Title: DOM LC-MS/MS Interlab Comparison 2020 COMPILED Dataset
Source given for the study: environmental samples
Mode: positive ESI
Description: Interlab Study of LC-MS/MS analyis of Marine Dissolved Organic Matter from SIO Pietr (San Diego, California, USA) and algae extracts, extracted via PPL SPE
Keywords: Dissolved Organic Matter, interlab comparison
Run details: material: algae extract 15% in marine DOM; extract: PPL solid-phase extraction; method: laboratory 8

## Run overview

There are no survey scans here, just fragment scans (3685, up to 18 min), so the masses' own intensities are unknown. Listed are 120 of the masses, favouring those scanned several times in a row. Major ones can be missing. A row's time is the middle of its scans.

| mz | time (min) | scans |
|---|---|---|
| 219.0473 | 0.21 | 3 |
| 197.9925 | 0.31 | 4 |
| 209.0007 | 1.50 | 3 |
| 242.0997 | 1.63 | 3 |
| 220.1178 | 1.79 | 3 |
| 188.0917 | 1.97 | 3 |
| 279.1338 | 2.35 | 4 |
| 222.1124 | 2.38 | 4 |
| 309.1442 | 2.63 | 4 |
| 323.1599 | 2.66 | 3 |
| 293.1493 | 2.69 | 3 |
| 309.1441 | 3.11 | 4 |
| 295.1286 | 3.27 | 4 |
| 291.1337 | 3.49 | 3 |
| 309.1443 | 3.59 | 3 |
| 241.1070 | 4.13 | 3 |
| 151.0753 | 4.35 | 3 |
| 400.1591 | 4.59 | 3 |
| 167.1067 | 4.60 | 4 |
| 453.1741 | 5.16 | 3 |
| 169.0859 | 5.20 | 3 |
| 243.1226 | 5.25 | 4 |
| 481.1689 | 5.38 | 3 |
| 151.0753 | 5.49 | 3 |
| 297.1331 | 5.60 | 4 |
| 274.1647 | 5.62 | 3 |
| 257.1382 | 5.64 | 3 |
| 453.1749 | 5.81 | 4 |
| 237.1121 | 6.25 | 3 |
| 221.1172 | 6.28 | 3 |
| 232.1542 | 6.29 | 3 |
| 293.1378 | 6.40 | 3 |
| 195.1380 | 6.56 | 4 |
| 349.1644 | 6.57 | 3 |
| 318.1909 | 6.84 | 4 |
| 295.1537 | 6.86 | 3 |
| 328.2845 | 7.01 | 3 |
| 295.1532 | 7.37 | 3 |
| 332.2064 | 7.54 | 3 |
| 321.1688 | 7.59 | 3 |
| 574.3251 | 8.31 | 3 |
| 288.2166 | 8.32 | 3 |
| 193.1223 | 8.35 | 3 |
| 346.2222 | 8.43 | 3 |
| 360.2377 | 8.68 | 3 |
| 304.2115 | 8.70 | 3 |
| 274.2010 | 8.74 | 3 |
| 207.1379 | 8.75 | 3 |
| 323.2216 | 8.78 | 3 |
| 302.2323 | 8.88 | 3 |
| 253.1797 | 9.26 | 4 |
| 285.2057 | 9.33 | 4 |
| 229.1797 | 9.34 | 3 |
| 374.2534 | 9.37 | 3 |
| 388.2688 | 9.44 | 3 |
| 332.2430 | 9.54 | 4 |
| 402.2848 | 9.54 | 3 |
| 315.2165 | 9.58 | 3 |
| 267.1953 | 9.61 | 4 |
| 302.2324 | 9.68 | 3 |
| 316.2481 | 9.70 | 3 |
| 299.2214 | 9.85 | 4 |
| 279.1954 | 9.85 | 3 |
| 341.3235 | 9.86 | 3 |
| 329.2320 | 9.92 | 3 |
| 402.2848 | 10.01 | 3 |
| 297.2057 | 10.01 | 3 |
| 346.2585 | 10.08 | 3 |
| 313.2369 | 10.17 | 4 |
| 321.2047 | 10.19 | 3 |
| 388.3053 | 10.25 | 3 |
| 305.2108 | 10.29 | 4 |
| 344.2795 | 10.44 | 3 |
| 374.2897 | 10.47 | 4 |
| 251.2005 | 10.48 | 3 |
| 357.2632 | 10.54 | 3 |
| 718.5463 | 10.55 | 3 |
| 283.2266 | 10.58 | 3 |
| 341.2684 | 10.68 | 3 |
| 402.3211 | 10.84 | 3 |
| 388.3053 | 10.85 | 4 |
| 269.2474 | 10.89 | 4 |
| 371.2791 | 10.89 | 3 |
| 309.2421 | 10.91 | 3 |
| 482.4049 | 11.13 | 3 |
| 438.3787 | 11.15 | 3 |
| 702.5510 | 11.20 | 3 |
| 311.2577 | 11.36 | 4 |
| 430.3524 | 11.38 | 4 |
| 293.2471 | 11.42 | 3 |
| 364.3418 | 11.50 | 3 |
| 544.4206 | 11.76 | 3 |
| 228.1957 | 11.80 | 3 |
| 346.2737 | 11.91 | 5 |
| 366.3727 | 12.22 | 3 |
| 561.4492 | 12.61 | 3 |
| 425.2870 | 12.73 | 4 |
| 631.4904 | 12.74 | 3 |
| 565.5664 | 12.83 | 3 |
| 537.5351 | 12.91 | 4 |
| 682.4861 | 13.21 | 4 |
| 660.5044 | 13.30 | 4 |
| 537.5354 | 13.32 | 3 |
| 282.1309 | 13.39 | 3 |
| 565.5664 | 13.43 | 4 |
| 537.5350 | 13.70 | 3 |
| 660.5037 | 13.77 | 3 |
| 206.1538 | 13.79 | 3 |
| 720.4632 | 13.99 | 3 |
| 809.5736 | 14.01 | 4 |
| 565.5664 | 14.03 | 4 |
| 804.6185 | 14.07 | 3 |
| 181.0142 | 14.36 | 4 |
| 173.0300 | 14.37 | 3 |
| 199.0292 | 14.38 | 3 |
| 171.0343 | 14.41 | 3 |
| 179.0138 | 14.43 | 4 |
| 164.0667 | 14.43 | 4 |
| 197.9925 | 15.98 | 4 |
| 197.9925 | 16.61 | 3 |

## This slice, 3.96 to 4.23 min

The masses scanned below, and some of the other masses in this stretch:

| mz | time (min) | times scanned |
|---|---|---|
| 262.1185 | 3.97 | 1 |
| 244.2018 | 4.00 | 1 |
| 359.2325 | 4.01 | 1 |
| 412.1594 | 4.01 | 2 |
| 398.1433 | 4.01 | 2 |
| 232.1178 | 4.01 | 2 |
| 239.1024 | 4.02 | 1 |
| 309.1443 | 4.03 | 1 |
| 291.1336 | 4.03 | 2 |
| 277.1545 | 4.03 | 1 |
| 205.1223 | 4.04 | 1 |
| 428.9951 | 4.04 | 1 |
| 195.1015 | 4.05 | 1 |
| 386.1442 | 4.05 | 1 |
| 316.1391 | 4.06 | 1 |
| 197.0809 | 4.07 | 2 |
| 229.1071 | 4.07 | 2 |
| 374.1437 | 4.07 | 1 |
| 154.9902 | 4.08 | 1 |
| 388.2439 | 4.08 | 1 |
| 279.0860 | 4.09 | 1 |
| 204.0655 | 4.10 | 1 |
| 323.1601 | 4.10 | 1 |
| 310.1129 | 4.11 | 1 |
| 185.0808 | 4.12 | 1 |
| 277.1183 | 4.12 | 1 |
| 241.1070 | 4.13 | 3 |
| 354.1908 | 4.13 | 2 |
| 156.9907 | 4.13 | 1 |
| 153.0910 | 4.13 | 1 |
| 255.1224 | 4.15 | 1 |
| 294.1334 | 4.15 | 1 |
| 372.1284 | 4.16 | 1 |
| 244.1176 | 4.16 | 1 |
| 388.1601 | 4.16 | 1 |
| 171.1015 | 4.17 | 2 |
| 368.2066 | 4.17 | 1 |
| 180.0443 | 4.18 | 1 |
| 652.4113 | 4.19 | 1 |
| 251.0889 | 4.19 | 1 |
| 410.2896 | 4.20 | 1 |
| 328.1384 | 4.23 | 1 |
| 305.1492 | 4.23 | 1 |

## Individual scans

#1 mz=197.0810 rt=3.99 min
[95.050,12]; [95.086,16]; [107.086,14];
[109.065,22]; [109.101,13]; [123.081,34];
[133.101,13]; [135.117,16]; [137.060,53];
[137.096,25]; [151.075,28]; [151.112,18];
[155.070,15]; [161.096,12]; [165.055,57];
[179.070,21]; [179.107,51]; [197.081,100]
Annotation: Neutral losses: CH4O to 165.055, CH2O2 to 151.075, C2H4O2 to 137.060, C2H2O3 to 123.081. Low-mass fragments fit 155.070 C8H11O3+, 137.096 C9H13O+, 123.081 C8H11O+, 109.101 C8H13+, 109.065 C7H9O+, 107.086 C8H11+, 95.086 C7H11+, 95.050 C6H7O+.

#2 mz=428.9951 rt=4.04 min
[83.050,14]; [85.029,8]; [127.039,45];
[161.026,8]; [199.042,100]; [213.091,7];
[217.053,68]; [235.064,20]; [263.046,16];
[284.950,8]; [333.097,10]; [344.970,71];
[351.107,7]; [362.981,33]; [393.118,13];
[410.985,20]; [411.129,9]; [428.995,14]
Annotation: Neutral losses: H2O to 410.985. Low-mass fragments fit 127.039 C6H7O3+, 85.029 C4H5O2+, 83.050 C5H7O+.

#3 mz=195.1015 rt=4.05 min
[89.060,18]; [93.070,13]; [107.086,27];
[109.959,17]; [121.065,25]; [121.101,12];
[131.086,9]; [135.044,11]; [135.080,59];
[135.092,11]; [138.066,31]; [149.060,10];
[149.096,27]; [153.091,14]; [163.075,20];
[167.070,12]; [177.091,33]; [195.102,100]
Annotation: C11H15O3+; most likely C11H14O3 as [M+H]+. No structure assigned.
Assigned peaks: 195.102 C11H15O3+ precursor; 177.091 C11H13O2+; 167.070 C9H11O3+; 163.075 C10H11O2+; 153.091 C9H13O2+; 149.096 C10H13O+; 149.060 C9H9O2+; 135.080 C9H11O+; 135.044 C8H7O2+; 131.086 C10H11+; 121.101 C9H13+; 121.065 C8H9O+; 107.086 C8H11+; 93.070 C7H9+

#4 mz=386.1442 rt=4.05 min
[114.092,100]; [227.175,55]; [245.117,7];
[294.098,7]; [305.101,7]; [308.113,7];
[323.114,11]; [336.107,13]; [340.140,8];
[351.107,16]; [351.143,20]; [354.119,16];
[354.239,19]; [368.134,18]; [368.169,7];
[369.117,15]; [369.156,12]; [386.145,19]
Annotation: Tentative composition C17H29BrN3O2+.
Assigned peaks: 386.145 C17H29BrN3O2+ precursor; 369.117 C17H26BrN2O2+; 368.134 C17H27BrN3O+; 354.119 C16H25BrN3O+; 351.107 C17H24BrN2O+; 340.140 C16H27BrN3+; 336.107 C16H23BrN3+; 227.175 C12H23N2O2+; 114.092 C6H12NO+

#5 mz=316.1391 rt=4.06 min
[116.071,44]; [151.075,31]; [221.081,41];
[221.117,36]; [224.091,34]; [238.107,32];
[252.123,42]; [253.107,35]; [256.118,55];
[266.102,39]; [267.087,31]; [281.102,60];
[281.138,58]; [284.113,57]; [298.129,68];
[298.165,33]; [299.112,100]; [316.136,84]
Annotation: Ion formula C14H22NO7+; adduct and structure open.
Assigned peaks: 299.112 C14H19O7+; 298.129 C14H20NO6+; 284.113 C13H18NO6+; 281.102 C14H17O6+; 267.087 C13H15O6+; 256.118 C12H18NO5+; 253.107 C13H17O5+; 252.123 C13H18NO4+; 238.107 C12H16NO4+; 224.091 C11H14NO4+; 221.081 C12H13O4+; 151.075 C9H11O2+; 116.071 C5H10NO2+

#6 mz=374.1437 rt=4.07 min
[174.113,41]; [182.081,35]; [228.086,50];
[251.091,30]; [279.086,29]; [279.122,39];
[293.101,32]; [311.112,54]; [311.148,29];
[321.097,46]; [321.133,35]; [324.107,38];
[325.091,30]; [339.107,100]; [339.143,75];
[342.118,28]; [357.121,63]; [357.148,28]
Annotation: Tentative composition C16H24NO9+. A better scan would help confirm this.
Assigned peaks: 342.118 C15H20NO8+; 339.107 C16H19O8+; 321.097 C16H17O7+; 279.086 C14H15O6+; 251.091 C13H15O5+; 228.086 C10H14NO5+; 182.081 C9H12NO3+; 174.113 C8H16NO3+

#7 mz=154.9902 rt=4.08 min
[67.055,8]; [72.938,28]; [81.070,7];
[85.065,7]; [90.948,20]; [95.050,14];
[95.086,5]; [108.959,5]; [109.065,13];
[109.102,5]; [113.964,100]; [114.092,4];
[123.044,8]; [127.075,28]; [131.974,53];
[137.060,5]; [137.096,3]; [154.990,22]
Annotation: Likely inorganic or metal-containing ion.

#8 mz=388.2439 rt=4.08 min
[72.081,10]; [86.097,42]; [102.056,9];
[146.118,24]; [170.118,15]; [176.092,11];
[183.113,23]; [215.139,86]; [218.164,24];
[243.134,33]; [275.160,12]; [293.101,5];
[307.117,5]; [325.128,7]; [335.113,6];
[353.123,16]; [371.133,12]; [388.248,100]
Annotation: Tentative formulas, best first: C18H34N3O6+, score 0.60. Top candidate: [M+H]+ of C18H33N3O6. Assuming C18H34N3O6+: assigned ions: 275.160 C12H23N2O5+, 243.134 C11H19N2O4+, 215.139 C10H19N2O3+, 183.113 C9H15N2O2+, 176.092 C7H14NO4+, 170.118 C9H16NO2+, 146.118 C7H16NO2+, 102.056 C4H8NO2+, 86.097 C5H12N+, 72.081 C4H10N+.

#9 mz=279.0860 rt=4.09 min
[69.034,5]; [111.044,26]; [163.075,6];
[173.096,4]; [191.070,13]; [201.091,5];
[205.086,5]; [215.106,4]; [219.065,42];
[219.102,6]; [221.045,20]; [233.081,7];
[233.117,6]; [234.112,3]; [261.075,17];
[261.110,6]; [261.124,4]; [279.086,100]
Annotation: Ion formula C14H15O6+; adduct and structure open.
Assigned peaks: 279.086 C14H15O6+ precursor; 261.075 C14H13O5+; 233.081 C13H13O4+; 221.045 C11H9O5+; 219.065 C12H11O4+; 205.086 C12H13O3+; 201.091 C13H13O2+; 191.070 C11H11O3+; 173.096 C12H13O+; 163.075 C10H11O2+; 111.044 C6H7O2+; 69.034 C4H5O+

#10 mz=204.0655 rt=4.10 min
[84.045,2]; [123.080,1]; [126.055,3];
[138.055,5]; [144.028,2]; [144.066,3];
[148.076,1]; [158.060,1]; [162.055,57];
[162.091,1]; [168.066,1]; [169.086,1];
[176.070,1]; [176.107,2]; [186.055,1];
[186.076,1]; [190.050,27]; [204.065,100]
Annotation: C11H10NO3+; most likely C11H9NO3 as [M+H]+. No structure assigned.
Assigned peaks: 204.065 C11H10NO3+ precursor; 190.050 C10H8NO3+; 162.055 C9H8NO2+; 138.055 C7H8NO2+
Candidates for C11H9NO3 [M+H]+, with the chance of each: methyl 4-oxo-1H-quinoline-2-carboxylate, COC(=O)c1cc(=O)c2ccccc2[nH]1 (0.25); none of these (0.75)

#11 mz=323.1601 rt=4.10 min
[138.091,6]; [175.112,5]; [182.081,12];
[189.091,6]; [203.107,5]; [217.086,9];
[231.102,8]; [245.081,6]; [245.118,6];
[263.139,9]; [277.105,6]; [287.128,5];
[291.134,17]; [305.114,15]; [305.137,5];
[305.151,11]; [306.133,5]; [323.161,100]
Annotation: C16H23N2O5+; most likely C16H22N2O5 as [M+H]+. No structure assigned. A better scan would help confirm this.
Assigned peaks: 323.161 C16H23N2O5+ precursor; 305.151 C16H21N2O4+; 291.134 C15H19N2O4+; 263.139 C14H19N2O3+; 245.118 C15H17O3+; 245.081 C14H13O4+; 231.102 C14H15O3+; 217.086 C13H13O3+; 203.107 C13H15O2+; 189.091 C12H13O2+; 182.081 C9H12NO3+; 175.112 C12H15O+; 138.091 C8H12NO+
Candidates for C16H22N2O5 [M+H]+, with the chance of each: COC(=O)C(N)CCC(=O)NC(Cc1ccccc1)C(=O)OC (in silico) (0.17); none of these (0.83)

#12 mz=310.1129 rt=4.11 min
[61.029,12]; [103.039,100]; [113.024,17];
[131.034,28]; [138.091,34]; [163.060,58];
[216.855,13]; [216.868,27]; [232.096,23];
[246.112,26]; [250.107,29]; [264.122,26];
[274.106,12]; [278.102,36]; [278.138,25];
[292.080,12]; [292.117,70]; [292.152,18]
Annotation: Tentative composition C11H20NO9+.

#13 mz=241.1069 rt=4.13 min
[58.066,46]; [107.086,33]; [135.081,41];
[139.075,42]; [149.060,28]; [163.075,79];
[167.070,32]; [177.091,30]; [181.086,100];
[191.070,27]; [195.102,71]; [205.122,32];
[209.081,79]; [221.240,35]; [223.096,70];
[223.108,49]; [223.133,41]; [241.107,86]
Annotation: C12H17O5+; most likely C12H16O5 as [M+H]+. No structure assigned.
Assigned peaks: 241.107 C12H17O5+ precursor; 223.096 C12H15O4+; 209.081 C11H13O4+; 195.102 C11H15O3+; 191.070 C11H11O3+; 181.086 C10H13O3+; 177.091 C11H13O2+; 167.070 C9H11O3+; 163.075 C10H11O2+; 149.060 C9H9O2+; 139.075 C8H11O2+; 135.081 C9H11O+; 107.086 C8H11+

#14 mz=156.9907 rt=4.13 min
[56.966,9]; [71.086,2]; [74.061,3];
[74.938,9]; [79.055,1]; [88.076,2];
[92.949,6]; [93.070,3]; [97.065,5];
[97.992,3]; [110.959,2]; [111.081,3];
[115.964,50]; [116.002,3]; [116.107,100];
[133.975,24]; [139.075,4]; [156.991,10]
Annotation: Likely inorganic or metal-containing ion. A better scan would help confirm this.

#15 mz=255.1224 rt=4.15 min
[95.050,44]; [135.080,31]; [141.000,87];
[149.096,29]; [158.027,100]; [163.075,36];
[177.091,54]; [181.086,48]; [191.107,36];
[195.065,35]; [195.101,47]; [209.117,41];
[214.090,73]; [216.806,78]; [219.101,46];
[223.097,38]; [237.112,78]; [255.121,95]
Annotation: Neutral losses: H2O to 237.112, 2 H2O to 219.101, CH2O2 to 209.117, C2H4O2 to 195.101. Low-mass fragments fit 149.096 C10H13O+, 135.080 C9H11O+, 95.050 C6H7O+.

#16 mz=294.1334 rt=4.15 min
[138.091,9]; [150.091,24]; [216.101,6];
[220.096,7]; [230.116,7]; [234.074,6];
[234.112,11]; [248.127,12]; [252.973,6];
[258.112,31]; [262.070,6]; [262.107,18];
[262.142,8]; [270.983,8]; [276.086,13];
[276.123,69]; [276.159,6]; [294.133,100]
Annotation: C15H20NO5+; most likely C15H19NO5 as [M+H]+. No structure assigned.
Assigned peaks: 294.133 C15H20NO5+ precursor; 276.123 C15H18NO4+; 258.112 C15H16NO3+; 220.096 C12H14NO3+; 150.091 C9H12NO+; 138.091 C8H12NO+

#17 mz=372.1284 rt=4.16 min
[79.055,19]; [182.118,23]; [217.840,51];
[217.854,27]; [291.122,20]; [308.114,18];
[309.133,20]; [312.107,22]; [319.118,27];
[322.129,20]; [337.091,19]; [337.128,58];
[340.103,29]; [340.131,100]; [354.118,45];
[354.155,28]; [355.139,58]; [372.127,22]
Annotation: Tentative composition C16H22NO9+.

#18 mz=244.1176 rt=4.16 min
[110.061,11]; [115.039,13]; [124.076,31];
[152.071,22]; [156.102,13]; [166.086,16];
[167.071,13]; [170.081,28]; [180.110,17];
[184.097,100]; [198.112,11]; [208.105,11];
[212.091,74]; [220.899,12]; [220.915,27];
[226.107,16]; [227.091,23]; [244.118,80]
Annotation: C11H18NO5+; most likely C11H17NO5 as [M+H]+. No structure assigned.
Assigned peaks: 244.118 C11H18NO5+ precursor; 227.091 C11H15O5+; 226.107 C11H16NO4+; 212.091 C10H14NO4+; 198.112 C10H16NO3+; 184.097 C9H14NO3+; 170.081 C8H12NO3+; 167.071 C9H11O3+; 166.086 C9H12NO2+; 156.102 C8H14NO2+; 152.071 C8H10NO2+; 124.076 C7H10NO+; 115.039 C5H7O3+; 110.061 C6H8NO+

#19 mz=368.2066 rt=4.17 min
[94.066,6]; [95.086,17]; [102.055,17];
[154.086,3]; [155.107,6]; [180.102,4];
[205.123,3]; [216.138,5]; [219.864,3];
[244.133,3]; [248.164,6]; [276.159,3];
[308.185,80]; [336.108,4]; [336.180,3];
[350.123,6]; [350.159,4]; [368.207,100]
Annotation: C19H30NO6+; most likely C19H29NO6 as [M+H]+. No structure assigned.
Assigned peaks: 368.207 C19H30NO6+ precursor; 308.185 C17H26NO4+; 248.164 C15H22NO2+; 216.138 C14H18NO+; 205.123 C13H17O2+; 180.102 C10H14NO2+; 155.107 C9H15O2+; 102.055 C4H8NO2+; 95.086 C7H11+; 94.066 C6H8N+

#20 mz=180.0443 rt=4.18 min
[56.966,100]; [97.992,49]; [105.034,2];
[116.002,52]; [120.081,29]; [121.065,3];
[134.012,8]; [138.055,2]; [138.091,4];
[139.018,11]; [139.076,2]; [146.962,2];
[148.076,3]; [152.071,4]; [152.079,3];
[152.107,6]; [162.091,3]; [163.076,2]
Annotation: Reads as calcium adduct ion (CaC6H10N3O+).

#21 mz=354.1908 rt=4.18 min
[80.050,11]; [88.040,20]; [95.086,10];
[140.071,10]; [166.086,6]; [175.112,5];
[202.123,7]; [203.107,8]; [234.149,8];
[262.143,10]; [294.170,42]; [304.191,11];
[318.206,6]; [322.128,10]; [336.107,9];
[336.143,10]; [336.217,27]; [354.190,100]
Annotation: Tentative composition C18H28NO6+. A better scan would help confirm this.
Assigned peaks: 354.190 C18H28NO6+ precursor; 294.170 C16H24NO4+; 262.143 C15H20NO3+; 234.149 C14H20NO2+; 203.107 C13H15O2+; 202.123 C13H16NO+; 175.112 C12H15O+; 166.086 C9H12NO2+; 95.086 C7H11+

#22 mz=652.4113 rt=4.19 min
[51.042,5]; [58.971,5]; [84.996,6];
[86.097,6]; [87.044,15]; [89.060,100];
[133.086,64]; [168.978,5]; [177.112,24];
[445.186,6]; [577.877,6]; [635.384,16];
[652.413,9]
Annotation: [M+NH4]+ of C28H58O15, probably HO-PEG14-OH, OCCOCCOCCOCCOCCOCCOCCOCCOCCOCCOCCOCCOCCOCCO. Likely class: Organooxygen compounds.
Assigned peaks: 652.413 C28H62NO15+ precursor; 177.112 C8H17O4+; 133.086 C6H13O3+; 89.060 C4H9O2+; 87.044 C4H7O2+
Candidates for C28H58O15 [M+NH4]+, with the chance of each: HO-PEG14-OH, OCCOCCOCCOCCOCCOCCOCCOCCOCCOCCOCCOCCOCCOCCO (0.83); none of these (0.17)

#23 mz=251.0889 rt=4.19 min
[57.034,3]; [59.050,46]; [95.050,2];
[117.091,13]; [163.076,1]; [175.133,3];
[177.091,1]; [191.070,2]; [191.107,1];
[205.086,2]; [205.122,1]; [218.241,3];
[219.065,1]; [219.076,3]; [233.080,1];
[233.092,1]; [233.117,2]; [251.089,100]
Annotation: Ion formula C11H16NaO5+; adduct and structure open. Another ion of the same compound would help confirm this.
Assigned peaks: 251.089 C11H16NaO5+ precursor; 191.070 C11H11O3+; 117.091 C6H13O2+; 95.050 C6H7O+; 59.050 C3H7O+; 57.034 C3H5O+

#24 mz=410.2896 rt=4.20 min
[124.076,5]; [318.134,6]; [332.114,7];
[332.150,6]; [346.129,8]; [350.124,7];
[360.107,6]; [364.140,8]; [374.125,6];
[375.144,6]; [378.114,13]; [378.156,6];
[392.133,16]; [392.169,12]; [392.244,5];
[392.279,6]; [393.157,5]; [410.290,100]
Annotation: Tentative composition C23H40NO5+.

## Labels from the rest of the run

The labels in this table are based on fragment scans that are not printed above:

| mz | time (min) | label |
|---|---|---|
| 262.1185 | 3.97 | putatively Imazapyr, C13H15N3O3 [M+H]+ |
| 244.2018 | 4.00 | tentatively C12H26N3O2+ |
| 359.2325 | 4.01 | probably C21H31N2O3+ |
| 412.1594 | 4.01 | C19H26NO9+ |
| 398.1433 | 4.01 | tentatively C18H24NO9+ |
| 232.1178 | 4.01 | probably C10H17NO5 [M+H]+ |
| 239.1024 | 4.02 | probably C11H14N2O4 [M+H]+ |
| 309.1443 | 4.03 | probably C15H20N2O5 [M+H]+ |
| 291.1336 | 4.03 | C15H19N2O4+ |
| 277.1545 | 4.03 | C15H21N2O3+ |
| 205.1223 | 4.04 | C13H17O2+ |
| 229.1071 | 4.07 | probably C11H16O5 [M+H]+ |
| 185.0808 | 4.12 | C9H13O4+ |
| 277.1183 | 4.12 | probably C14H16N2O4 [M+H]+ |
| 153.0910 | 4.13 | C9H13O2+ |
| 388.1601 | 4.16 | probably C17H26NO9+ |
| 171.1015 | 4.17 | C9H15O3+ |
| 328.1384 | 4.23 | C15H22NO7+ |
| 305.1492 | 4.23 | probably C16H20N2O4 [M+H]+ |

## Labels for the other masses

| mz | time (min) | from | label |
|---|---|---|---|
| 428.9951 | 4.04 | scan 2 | unknown |
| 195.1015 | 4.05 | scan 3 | probably C11H14O3 [M+H]+ |
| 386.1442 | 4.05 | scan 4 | tentatively C17H29BrN3O2+ |
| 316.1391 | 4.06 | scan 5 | C14H22NO7+ |
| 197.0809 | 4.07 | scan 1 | unknown |
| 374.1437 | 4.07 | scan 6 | tentatively C16H24NO9+ |
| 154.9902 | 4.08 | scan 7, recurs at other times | probably an inorganic or metal-containing ion (perhaps background, or a peak's tail) |
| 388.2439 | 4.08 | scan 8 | unknown |
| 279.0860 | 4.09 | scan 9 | C14H15O6+ |
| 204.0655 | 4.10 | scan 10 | probably C11H9NO3 [M+H]+ |
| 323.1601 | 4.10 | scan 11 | probably C16H22N2O5 [M+H]+ |
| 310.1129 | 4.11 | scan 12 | tentatively C11H20NO9+ |
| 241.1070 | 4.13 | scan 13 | probably C12H16O5 [M+H]+ |
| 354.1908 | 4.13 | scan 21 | tentatively C18H28NO6+ |
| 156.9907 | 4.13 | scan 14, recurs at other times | probably an inorganic or metal-containing ion (perhaps background, or a peak's tail) |
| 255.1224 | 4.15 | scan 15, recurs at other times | unknown (perhaps background, or a peak's tail) |
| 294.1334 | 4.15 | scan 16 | probably C15H19NO5 [M+H]+ |
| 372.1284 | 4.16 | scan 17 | tentatively C16H22NO9+ |
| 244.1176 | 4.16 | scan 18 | probably C11H17NO5 [M+H]+ |
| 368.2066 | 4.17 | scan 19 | probably C19H29NO6 [M+H]+ |
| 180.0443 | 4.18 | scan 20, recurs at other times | probably a calcium adduct ion (perhaps background, or a peak's tail) |
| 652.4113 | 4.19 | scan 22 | likely HO-PEG14-OH, C28H58O15 [M+NH4]+, usually a lab contaminant |
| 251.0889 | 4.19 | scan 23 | probably C11H16NaO5+ |
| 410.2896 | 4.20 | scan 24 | tentatively C23H40NO5+ |